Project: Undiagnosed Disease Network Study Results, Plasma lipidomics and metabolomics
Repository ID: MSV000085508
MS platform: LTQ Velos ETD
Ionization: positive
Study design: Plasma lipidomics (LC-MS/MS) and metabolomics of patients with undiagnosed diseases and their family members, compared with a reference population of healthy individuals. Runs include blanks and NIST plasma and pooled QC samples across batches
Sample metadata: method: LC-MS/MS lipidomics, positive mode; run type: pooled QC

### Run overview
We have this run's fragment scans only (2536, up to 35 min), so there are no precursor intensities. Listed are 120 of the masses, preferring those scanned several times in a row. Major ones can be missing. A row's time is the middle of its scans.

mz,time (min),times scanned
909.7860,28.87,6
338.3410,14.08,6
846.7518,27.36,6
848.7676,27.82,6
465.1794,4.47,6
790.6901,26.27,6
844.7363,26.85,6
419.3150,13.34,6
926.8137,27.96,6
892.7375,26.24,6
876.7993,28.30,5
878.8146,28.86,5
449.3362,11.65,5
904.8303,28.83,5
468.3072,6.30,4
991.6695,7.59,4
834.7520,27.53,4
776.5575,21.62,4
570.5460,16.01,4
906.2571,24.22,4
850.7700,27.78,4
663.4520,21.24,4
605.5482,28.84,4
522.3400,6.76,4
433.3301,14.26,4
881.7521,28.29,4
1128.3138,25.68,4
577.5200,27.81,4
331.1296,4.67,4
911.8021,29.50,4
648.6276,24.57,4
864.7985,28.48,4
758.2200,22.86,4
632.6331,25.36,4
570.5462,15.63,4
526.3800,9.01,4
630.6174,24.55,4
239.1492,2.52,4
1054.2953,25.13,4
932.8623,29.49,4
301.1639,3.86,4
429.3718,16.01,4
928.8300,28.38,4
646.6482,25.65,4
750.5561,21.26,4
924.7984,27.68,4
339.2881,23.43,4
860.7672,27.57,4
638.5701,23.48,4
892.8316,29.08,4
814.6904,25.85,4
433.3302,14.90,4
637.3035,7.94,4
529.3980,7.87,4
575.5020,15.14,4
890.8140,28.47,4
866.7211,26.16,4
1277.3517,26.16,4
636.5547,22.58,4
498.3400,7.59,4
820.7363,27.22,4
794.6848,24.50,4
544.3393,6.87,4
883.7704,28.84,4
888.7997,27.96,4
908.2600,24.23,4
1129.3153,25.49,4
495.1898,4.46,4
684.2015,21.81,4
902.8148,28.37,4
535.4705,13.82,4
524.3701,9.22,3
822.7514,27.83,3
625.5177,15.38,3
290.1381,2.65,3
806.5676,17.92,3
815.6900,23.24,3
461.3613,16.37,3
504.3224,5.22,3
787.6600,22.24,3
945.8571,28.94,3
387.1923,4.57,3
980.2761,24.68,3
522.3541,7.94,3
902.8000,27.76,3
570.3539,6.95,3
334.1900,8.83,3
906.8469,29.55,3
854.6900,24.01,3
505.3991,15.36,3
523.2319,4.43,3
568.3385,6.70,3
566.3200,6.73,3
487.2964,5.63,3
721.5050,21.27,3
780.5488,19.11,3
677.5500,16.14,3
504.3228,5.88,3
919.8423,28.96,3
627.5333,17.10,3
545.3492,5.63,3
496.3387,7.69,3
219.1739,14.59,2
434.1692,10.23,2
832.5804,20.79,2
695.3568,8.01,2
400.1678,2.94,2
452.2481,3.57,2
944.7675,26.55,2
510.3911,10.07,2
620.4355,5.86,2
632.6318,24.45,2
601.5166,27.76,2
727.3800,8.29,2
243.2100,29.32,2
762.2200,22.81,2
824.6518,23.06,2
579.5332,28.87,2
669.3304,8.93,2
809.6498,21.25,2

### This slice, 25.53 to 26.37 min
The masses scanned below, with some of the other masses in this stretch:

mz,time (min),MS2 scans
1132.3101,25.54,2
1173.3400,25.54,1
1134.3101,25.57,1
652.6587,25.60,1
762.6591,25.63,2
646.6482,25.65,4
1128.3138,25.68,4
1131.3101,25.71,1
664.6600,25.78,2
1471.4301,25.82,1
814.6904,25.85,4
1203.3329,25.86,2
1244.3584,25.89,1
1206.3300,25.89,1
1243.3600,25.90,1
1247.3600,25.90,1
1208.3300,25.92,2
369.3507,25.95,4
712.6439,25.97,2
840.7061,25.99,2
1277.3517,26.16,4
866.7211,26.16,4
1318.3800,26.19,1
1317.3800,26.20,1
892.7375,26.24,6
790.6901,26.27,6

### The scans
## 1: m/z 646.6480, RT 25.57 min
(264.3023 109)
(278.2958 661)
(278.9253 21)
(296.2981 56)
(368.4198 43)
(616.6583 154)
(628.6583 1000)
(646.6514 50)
Tentative composition C43H84NO2+. This scan alone may not settle the call. Much of the strong signal is not assigned to this ion.

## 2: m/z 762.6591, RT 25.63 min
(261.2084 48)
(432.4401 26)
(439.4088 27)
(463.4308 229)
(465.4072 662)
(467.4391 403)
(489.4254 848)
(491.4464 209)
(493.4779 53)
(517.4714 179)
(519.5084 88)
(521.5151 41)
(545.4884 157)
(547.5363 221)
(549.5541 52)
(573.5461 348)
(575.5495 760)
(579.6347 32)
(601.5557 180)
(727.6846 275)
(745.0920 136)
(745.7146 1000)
Composition C47H88NO6+; not identified further. This scan alone may not settle the call.

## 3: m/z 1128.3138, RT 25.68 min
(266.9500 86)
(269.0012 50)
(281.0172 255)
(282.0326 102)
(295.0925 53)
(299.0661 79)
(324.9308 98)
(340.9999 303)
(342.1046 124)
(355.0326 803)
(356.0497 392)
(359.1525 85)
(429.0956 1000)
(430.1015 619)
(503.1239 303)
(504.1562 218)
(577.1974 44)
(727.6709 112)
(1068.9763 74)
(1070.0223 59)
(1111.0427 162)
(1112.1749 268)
Reads as siloxane background ion. This scan alone may not settle the call. (p = 0.93)

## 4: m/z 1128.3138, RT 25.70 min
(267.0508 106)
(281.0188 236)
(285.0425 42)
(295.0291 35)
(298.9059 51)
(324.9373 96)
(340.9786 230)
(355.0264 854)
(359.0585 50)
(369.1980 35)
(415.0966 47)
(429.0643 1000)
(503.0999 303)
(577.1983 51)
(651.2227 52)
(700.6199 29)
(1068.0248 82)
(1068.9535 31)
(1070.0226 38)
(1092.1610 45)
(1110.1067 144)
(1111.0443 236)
Reads as siloxane background ion. This scan alone may not settle the call. (p = 0.93)

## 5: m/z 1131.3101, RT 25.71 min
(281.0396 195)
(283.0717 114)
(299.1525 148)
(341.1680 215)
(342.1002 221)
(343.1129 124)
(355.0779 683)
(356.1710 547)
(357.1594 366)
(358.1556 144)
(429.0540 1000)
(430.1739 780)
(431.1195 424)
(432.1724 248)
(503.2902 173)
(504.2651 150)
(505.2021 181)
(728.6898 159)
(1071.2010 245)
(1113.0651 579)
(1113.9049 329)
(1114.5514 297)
Reads as siloxane background ion. This scan alone may not settle the call. (p = 0.93)

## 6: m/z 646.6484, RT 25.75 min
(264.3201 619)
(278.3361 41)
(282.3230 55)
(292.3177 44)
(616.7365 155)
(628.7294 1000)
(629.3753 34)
Tentative composition C43H84NO2+. This scan alone may not settle the call. Much of the strong signal is not assigned to this ion.

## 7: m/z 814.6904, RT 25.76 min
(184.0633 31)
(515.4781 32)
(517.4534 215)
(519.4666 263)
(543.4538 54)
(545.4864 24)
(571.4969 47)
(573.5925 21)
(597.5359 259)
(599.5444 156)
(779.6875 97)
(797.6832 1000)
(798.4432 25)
Tentative composition C51H92NO6+. This scan alone may not settle the call.

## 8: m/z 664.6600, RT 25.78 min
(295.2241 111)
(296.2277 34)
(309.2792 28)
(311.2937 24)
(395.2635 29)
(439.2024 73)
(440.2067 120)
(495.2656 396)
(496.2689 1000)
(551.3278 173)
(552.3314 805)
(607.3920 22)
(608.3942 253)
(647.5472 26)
Tentative composition C43H86NO3+. Much of the strong signal is not assigned to this ion.

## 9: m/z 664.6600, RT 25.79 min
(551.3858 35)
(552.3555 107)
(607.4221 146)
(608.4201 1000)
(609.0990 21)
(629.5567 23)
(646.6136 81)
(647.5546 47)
Tentative composition C43H86NO3+. This scan alone may not settle the call. Much of the strong signal is not assigned to this ion.

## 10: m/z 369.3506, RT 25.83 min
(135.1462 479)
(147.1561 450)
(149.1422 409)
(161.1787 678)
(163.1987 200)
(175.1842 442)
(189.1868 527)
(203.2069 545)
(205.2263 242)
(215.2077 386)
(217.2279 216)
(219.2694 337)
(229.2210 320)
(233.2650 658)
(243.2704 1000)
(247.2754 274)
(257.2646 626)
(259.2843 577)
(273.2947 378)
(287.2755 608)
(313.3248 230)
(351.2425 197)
Composition C27H45+; not identified further. This scan alone may not settle the call. Much of the strong signal is not assigned to this ion.

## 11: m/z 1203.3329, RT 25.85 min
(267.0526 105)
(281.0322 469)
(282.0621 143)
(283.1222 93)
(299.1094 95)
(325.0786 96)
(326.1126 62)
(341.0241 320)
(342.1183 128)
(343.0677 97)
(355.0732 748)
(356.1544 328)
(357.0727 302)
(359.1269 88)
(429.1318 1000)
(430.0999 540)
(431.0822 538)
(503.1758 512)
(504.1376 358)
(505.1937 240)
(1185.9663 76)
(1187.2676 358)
Reads as siloxane background ion. This scan alone may not settle the call. (p = 0.93)

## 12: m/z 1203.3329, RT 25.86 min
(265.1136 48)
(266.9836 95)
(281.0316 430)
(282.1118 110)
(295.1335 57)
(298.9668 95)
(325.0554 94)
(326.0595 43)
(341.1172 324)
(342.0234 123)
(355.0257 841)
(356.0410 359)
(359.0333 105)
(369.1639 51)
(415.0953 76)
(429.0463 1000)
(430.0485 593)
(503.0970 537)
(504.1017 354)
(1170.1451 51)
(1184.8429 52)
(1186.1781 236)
Reads as siloxane background ion. This scan alone may not settle the call. (p = 0.93)

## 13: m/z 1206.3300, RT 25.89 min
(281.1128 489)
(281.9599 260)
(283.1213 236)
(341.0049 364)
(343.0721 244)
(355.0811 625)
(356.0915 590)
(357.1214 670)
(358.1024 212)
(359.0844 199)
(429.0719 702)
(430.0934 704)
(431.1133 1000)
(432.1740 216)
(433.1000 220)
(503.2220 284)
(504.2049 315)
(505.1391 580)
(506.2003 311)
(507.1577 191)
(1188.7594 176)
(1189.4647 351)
Reads as siloxane background ion. This scan alone may not settle the call. (p = 0.93)

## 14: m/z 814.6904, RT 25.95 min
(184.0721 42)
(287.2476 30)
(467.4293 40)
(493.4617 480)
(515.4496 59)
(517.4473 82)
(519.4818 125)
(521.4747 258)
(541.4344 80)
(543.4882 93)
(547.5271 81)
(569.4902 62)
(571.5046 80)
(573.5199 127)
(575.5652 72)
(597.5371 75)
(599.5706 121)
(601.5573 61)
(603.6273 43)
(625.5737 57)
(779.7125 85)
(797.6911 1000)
Tentative composition C51H92NO6+. (p = 0.76).
Annotated peaks:
493.4617: C32H61O3+
517.4473: C30H61O6+
569.4902: C38H65O3+
625.5737: C39H77O5+
797.6911: C51H91NO5+•

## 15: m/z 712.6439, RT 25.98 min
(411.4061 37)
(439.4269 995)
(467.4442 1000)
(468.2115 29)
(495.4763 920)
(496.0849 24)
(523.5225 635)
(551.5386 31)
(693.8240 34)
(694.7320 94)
Likely formula C43H82O6 ([M+NH4]+, ion C43H86NO6+). (p = 0.90). Class: Glycerolipids. This scan alone may not settle the call.
Annotated peaks:
467.4442: C30H59O3+
495.4763: C32H63O3+

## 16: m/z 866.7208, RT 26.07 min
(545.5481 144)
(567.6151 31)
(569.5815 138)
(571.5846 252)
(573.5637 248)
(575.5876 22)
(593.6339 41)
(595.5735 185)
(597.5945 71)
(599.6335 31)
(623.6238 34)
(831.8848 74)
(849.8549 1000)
Tentative composition C55H96NO6+. Much of the strong signal is not assigned to this ion.

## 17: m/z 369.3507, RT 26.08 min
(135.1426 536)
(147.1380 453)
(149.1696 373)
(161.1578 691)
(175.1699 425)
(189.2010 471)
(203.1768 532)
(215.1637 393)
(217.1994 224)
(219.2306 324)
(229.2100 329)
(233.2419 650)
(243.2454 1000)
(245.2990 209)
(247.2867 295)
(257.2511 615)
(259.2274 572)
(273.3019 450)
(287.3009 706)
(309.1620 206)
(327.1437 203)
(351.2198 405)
Composition C27H45+; not identified further. This scan alone may not settle the call. Much of the strong signal is not assigned to this ion.

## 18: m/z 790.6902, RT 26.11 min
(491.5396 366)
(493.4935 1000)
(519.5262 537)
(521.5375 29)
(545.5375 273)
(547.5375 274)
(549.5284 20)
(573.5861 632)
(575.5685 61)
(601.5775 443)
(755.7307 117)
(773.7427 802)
Tentative composition C49H92NO6+.

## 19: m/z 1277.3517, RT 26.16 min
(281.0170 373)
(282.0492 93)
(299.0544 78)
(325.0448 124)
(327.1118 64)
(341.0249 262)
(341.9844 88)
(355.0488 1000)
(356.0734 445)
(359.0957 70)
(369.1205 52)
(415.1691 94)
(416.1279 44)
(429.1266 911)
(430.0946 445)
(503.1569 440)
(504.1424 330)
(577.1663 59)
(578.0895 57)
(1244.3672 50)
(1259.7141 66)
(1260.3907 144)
Reads as siloxane background ion. This scan alone may not settle the call. (p = 0.93)

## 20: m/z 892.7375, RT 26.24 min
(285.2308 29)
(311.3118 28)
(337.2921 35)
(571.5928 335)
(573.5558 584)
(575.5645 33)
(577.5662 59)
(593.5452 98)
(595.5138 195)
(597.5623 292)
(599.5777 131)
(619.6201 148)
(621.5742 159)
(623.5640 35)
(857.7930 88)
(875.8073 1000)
Tentative composition C57H98NO6+.

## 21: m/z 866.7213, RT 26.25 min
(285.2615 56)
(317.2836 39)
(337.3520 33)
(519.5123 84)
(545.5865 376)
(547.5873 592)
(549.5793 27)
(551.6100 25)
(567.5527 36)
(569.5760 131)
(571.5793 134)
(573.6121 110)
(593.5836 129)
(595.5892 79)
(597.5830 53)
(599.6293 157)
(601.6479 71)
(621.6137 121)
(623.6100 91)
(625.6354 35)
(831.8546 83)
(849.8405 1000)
Tentative composition C55H96NO6+.

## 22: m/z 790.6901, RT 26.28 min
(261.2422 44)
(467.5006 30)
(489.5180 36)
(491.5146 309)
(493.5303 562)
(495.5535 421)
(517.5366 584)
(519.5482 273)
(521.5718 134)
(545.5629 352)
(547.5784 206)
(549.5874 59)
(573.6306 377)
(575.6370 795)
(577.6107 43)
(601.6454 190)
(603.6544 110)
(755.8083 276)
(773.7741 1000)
Tentative composition C49H92NO6+.

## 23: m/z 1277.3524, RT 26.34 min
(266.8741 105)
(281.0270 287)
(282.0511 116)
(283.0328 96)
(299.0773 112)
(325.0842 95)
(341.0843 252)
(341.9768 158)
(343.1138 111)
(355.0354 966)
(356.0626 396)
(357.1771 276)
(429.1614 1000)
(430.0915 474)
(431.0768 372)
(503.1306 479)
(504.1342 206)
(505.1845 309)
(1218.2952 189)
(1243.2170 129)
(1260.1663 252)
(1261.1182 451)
Reads as siloxane background ion. This scan alone may not settle the call. (p = 0.93)

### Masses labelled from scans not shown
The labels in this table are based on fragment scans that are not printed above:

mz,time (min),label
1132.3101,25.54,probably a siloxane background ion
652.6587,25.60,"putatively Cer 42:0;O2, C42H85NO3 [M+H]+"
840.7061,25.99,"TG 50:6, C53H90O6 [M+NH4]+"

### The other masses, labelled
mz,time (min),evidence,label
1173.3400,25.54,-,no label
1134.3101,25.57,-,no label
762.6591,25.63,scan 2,probably C47H88NO6+
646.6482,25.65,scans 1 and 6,tentatively C43H84NO2+ (the spectrum may be mixed)
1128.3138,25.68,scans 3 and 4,probably a siloxane background ion
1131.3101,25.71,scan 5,probably a siloxane background ion
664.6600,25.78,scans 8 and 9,tentatively C43H86NO3+ (the spectrum may be mixed)
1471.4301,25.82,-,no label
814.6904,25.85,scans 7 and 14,tentatively C51H92NO6+
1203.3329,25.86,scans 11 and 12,probably a siloxane background ion
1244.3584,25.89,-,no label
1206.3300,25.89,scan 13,probably a siloxane background ion
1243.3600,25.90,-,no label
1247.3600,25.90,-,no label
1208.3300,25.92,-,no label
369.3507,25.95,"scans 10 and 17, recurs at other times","probably C27H45+ (the spectrum may be mixed) (perhaps background, or a peak's tail)"
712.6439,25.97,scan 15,probably C43H82O6 [M+NH4]+
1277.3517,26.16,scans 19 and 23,probably a siloxane background ion
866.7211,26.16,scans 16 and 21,tentatively C55H96NO6+ (the spectrum may be mixed)
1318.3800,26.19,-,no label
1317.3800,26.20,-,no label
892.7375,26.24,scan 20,tentatively C57H98NO6+
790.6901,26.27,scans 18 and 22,tentatively C49H92NO6+